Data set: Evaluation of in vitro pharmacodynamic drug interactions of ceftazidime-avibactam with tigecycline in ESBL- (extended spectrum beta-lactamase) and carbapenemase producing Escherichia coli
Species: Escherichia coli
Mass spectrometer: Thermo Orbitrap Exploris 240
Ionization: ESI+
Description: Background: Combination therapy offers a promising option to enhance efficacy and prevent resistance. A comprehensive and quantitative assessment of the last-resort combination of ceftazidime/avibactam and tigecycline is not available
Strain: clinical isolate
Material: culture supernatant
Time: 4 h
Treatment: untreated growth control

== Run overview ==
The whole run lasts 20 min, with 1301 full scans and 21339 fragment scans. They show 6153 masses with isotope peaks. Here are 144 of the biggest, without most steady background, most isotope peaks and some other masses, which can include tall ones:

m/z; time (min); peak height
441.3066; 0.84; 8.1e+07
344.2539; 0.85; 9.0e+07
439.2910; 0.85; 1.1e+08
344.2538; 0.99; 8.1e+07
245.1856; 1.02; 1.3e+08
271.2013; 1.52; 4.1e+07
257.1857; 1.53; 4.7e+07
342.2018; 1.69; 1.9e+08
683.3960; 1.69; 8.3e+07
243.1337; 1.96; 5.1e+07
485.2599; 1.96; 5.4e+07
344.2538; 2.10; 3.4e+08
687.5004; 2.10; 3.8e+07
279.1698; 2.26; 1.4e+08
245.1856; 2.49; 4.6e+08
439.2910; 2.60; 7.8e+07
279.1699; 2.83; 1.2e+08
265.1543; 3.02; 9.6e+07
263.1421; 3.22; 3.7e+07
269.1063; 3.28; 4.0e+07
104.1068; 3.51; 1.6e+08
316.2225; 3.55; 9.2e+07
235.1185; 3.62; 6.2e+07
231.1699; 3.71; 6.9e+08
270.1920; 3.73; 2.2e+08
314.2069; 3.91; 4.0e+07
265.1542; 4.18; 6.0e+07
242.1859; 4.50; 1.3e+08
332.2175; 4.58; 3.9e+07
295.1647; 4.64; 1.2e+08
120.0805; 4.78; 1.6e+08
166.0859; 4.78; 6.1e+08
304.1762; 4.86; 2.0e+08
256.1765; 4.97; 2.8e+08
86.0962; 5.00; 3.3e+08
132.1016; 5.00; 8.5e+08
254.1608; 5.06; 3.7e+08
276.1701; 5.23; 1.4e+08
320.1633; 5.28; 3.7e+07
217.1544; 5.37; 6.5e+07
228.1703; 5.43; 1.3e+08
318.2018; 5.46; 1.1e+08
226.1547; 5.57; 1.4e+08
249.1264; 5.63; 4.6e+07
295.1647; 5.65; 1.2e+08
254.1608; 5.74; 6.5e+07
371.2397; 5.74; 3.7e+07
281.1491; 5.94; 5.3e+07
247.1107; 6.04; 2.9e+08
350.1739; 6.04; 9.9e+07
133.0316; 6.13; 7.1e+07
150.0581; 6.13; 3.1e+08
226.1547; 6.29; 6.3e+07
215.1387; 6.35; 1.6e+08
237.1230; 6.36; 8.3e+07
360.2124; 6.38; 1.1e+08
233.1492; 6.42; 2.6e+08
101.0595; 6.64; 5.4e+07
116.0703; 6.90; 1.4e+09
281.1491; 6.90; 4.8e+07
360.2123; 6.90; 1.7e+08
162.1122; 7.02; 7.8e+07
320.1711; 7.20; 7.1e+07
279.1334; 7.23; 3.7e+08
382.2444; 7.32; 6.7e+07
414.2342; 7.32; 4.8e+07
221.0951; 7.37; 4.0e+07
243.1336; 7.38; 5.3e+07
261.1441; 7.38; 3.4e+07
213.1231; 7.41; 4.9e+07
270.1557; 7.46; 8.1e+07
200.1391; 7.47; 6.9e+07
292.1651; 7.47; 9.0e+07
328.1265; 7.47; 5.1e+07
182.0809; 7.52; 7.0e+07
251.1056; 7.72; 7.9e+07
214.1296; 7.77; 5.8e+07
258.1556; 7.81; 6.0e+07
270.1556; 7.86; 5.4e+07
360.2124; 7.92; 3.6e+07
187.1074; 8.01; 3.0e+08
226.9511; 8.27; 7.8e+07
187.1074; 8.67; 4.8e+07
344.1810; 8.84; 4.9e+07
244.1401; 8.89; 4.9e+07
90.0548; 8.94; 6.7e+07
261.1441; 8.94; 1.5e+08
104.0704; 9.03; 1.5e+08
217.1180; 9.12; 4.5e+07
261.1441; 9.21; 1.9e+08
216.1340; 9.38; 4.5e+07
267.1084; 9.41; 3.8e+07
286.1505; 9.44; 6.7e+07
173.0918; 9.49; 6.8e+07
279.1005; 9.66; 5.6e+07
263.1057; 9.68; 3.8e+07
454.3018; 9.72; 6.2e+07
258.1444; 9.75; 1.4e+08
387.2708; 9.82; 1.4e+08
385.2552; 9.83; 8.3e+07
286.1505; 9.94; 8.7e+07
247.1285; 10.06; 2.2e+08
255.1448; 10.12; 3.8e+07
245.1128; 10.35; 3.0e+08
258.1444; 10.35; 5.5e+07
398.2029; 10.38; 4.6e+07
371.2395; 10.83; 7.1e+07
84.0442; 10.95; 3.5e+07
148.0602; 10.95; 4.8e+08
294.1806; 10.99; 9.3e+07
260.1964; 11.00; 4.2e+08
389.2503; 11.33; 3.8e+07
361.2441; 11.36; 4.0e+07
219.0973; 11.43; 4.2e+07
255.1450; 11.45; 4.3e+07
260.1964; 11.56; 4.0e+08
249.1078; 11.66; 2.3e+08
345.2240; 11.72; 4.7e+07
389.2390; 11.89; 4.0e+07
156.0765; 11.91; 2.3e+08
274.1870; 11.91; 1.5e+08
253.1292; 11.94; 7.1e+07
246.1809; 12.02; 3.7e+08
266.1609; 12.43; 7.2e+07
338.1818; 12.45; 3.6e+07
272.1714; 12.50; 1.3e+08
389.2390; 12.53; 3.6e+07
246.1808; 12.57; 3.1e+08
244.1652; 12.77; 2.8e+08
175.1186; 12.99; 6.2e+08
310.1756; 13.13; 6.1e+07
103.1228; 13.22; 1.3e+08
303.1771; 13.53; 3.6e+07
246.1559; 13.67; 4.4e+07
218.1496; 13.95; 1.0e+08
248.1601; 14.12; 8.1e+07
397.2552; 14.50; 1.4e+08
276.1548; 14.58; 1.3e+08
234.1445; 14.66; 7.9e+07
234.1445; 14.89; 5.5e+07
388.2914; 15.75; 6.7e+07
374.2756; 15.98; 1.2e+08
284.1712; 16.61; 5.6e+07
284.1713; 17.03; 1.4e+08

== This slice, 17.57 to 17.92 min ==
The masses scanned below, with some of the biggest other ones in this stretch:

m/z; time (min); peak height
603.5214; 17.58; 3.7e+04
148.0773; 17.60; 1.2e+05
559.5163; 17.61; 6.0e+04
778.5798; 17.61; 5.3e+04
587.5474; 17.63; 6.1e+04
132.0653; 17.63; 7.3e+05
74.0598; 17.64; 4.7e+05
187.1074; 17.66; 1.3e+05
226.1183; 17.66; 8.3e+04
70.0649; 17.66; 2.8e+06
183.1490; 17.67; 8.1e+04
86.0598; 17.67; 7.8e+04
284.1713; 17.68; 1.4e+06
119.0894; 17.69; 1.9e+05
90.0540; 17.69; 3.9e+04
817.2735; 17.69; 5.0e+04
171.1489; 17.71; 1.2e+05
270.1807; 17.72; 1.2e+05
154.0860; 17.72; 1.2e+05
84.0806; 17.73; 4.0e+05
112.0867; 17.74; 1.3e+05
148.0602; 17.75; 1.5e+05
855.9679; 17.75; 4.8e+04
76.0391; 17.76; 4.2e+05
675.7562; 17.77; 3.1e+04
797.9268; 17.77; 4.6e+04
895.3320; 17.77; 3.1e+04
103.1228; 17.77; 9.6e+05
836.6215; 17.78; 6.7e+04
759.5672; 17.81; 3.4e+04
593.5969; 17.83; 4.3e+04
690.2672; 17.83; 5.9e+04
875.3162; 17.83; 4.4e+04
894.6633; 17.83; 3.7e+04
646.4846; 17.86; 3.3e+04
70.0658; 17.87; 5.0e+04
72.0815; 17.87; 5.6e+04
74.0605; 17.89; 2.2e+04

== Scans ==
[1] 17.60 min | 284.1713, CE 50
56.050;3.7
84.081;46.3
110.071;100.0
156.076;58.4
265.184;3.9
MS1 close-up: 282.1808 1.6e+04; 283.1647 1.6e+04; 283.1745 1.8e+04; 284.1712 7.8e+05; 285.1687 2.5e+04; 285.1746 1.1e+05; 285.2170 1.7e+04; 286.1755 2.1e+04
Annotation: [M+H]+ of C12H21N5O3; probably lysylhistidine, NCCCCC(N)C(=O)NC(Cc1cnc[nH]1)C(=O)O or a near isomer. Class: Carboxylic acids and derivatives.
Peak formulas, by exact mass: 156.076 C6H10N3O2+; 110.071 C5H8N3+; 84.081 C5H10N+

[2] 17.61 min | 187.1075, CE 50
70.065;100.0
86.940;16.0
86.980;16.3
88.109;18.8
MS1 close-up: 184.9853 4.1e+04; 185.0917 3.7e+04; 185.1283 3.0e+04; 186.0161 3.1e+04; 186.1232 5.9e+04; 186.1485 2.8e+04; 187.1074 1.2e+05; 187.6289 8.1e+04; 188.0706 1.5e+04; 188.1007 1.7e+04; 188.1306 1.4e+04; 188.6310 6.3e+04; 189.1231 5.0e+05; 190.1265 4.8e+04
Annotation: Likely formula C8H14N2O3 ([M+H]+, ion C8H15N2O3+). Class: Carboxylic acids and derivatives.
Peak formulas, by exact mass: 70.065 C4H8N+
Ranked candidates for C8H14N2O3 [M+H]+: Alanyl-proline, CC(N)C(=O)N1CCCC1C(=O)O: 0.35; Methyl prolylglycinate, COC(=O)CNC(=O)C1CCCN1: 0.05; other: 0.60

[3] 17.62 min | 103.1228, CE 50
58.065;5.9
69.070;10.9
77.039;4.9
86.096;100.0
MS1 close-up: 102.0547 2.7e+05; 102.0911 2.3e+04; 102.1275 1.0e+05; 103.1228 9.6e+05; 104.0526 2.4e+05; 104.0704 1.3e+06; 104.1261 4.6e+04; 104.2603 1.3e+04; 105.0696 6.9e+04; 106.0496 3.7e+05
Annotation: Likely Cadaverine, NCCCCCN (C5H14N2, [M+H]+). Class: Organonitrogen compounds.
Peak formulas, by exact mass: 86.096 C5H12N+; 58.065 C3H8N+
Ranked candidates for C5H14N2 [M+H]+: Cadaverine, NCCCCCN: 0.75; other: 0.25

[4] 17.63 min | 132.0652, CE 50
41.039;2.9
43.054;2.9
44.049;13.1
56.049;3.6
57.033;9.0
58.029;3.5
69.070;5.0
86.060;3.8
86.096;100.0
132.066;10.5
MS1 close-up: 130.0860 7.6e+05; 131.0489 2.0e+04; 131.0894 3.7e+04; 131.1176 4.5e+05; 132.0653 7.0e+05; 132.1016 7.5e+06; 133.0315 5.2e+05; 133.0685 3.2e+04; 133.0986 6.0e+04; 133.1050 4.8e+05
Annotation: Ion formula C5H10NO3+; adduct and structure open. Much of the strong signal is not assigned to this ion. The spectrum may be mixed.

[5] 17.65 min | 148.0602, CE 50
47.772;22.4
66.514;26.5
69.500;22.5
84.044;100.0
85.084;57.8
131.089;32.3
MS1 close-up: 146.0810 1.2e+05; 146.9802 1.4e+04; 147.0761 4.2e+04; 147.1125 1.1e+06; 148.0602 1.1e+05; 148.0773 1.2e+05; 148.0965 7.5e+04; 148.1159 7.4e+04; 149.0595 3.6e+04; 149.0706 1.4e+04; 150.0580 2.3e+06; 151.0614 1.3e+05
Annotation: Likely formula C5H9NO4 ([M+H]+, ion C5H10NO4+). Much of the strong signal is not assigned to this ion. The spectrum may be mixed.

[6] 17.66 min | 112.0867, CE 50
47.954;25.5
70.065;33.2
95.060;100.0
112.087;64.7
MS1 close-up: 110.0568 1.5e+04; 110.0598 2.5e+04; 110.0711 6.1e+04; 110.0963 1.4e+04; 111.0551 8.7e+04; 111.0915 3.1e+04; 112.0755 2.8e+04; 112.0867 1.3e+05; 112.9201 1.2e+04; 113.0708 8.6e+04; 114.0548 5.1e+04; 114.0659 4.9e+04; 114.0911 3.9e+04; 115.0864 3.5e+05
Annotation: Likely formula C5H9N3 ([M+H]+, ion C5H10N3+).
Peak formulas, by exact mass: 112.087 precursor; 95.060 C5H7N2+; 70.065 C4H8N+
Ranked candidates for C5H9N3 [M+H]+: Betazole, NCCc1ccn[nH]1: 0.34; other: 0.66

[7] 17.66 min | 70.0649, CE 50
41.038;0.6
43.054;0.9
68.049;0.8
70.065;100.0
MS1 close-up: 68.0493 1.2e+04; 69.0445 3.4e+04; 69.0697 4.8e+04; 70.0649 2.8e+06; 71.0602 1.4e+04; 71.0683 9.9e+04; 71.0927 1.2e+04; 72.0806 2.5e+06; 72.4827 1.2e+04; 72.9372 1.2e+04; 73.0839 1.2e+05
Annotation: Ion formula C4H8N+; adduct and structure open.
Peak formulas, by exact mass: 70.065 precursor; 43.054 C3H7+; 41.038 C3H5+

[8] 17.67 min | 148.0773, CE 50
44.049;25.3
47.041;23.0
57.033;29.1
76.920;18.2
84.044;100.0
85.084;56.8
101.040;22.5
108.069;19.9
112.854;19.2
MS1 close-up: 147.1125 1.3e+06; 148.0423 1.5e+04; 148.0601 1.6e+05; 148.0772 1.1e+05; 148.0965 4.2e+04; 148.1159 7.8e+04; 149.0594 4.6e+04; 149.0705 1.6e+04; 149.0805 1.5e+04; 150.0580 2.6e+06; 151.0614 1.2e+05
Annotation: By mass alone: 57.033 C3H5O+, 44.049 C2H6N+. The spectrum may be mixed.

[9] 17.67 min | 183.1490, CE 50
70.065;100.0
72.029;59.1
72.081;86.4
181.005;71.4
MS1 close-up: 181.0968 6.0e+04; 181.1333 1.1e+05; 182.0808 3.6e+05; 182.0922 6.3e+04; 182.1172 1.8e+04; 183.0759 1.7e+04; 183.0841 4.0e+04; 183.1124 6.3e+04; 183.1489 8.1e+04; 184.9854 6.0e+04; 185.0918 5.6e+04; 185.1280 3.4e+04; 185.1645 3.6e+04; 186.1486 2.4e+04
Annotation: Likely formula C10H18N2O ([M+H]+, ion C10H19N2O+). Class: Carboxylic acids and derivatives. The spectrum may be mixed.
Peak formulas, by exact mass: 72.081 C4H10N+; 70.065 C4H8N+

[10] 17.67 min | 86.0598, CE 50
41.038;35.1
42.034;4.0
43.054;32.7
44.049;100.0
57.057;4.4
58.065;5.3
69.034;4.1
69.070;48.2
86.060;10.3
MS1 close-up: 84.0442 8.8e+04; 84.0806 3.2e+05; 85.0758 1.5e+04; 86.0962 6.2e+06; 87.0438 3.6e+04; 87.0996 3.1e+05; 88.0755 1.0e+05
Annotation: Likely formula C4H7NO ([M+H]+, ion C4H8NO+). The spectrum may be mixed.
Peak formulas, by exact mass: 86.060 precursor; 69.034 C4H5O+; 58.065 C3H8N+; 44.049 C2H6N+; 43.054 C3H7+; 41.038 C3H5+
Ranked candidates for C4H7NO [M+H]+: pyrrolidin-3-one, O=C1CCNC1: 0.10; 2-methylazetidin-3-one, CC1NCC1=O: 0.03; other: 0.87

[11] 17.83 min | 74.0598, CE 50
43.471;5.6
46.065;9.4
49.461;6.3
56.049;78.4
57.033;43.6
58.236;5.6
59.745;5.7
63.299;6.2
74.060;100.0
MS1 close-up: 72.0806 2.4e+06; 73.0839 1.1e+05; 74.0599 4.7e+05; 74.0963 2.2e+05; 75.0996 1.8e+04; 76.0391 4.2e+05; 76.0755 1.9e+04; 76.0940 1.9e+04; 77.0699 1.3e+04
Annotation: Ion formula C3H8NO+; adduct and structure open. Possibly formed in the source.
Peak formulas, by exact mass: 74.060 precursor; 57.033 C3H5O+; 56.049 C3H6N+; 46.065 C2H8N+

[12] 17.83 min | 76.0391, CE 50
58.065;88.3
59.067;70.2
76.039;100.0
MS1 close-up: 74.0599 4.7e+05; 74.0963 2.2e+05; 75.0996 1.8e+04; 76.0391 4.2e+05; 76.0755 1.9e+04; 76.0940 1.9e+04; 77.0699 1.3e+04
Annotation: Ion formula probably C2H6NO2+.

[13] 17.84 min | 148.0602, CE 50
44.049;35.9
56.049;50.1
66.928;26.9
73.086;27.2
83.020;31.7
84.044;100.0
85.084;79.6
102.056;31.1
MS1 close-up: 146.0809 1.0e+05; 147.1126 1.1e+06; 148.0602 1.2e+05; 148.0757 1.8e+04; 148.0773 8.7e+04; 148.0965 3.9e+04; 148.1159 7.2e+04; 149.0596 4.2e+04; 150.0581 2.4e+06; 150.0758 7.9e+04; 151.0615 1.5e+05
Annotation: Tentatively glutamic acid, NC(CCC(=O)O)C(=O)O (C5H9NO4, [M+H]+). Class: Carboxylic acids and derivatives. A better scan would help confirm this. The spectrum may be mixed.
Peak formulas, by exact mass: 102.056 C4H8NO2+; 84.044 C4H6NO+; 56.049 C3H6N+; 44.049 C2H6N+
Ranked candidates for C5H9NO4 [M+H]+: glutamic acid, NC(CCC(=O)O)C(=O)O: 0.67; other: 0.33

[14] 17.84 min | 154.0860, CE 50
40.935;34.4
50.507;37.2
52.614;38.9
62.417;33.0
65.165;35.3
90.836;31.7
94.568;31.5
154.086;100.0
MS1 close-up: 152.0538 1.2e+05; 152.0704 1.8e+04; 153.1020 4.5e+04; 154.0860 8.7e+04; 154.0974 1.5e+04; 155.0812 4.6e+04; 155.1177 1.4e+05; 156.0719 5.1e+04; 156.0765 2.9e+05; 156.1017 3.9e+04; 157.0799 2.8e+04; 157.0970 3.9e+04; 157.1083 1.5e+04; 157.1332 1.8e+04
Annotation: Ion formula C8H12NO2+; adduct and structure open. A better scan would help confirm this. Much of the strong signal is not assigned to this ion.

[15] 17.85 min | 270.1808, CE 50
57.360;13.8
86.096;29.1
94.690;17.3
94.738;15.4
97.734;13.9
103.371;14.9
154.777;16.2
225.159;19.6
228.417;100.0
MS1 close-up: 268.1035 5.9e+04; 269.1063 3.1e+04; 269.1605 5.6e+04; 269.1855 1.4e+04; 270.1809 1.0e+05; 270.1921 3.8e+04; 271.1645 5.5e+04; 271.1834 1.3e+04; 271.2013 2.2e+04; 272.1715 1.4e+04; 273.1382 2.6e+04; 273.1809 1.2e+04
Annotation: Ion formula probably C13H24N3O3+. Much of the strong signal is not assigned to this ion.

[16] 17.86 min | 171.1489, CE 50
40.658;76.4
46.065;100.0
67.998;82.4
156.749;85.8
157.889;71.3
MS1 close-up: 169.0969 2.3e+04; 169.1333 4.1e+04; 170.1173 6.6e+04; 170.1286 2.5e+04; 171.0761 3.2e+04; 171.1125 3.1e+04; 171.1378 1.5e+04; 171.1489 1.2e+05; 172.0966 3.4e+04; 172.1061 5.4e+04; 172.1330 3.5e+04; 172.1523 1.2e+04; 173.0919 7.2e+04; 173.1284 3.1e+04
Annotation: Ion formula probably C9H19N2O+. Much of the strong signal is not assigned to this ion.

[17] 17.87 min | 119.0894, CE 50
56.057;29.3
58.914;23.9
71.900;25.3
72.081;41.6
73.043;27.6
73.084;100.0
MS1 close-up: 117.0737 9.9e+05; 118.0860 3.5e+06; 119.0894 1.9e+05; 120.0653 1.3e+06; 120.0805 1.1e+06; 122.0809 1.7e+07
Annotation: Losses from the precursor: CH2O2 to 73.084.

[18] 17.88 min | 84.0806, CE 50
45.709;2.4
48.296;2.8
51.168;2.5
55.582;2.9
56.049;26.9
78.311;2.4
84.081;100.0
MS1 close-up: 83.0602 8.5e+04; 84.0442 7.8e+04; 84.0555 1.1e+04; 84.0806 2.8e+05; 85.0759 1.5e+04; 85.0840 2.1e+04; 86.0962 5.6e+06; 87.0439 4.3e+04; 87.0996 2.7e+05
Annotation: Ion formula C5H10N+; adduct and structure open. A better scan would help confirm this.
Peak formulas, by exact mass: 84.081 precursor; 56.049 C3H6N+
Ranked candidates for C5H9N [M+H]+: Pentanenitrile, CCCCC#N: 0.14; 2-Methylbutyronitrile, CCC(C)C#N: 0.06; other: 0.80

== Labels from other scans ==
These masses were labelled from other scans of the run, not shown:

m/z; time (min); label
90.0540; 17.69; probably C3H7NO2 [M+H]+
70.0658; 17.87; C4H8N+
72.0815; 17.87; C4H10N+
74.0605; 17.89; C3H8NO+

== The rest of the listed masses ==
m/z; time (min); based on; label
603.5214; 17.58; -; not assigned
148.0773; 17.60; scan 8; not assigned
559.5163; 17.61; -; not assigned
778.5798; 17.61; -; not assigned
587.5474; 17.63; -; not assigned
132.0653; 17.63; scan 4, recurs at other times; probably C5H10NO3+ (the spectrum may be mixed) (perhaps background, or a peak's tail)
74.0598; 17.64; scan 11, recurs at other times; C3H8NO+ (perhaps background, or a peak's tail)
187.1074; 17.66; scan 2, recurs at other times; probably C8H14N2O3 [M+H]+ (perhaps background, or a peak's tail)
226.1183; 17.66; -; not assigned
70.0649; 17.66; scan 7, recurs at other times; C4H8N+ (perhaps background, or a peak's tail)
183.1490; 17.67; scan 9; probably C10H18N2O [M+H]+ (the spectrum may be mixed)
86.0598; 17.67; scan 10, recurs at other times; probably C4H7NO [M+H]+ (the spectrum may be mixed) (perhaps background, or a peak's tail)
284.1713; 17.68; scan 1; likely lysylhistidine or an isomer, C12H21N5O3 [M+H]+
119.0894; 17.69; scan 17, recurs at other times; not assigned (perhaps background, or a peak's tail)
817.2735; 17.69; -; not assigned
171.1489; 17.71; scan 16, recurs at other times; tentatively C9H19N2O+ (the spectrum may be mixed) (perhaps background, or a peak's tail)
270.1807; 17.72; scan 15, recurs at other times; tentatively C13H24N3O3+ (the spectrum may be mixed) (perhaps background, or a peak's tail)
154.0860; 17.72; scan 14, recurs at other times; probably C8H12NO2+ (the spectrum may be mixed) (perhaps background, or a peak's tail)
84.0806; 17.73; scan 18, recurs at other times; probably C5H10N+ (perhaps background, or a peak's tail)
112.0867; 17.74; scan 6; probably C5H9N3 [M+H]+
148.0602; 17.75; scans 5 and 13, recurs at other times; tentatively glutamic acid, C5H9NO4 [M+H]+ (the spectrum may be mixed) (perhaps background, or a peak's tail)
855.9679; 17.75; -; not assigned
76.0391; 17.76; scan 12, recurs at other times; tentatively C2H6NO2+ (perhaps background, or a peak's tail)
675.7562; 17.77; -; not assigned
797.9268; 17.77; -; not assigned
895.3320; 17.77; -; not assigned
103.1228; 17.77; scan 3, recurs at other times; likely Cadaverine, C5H14N2 [M+H]+ (perhaps background, or a peak's tail)
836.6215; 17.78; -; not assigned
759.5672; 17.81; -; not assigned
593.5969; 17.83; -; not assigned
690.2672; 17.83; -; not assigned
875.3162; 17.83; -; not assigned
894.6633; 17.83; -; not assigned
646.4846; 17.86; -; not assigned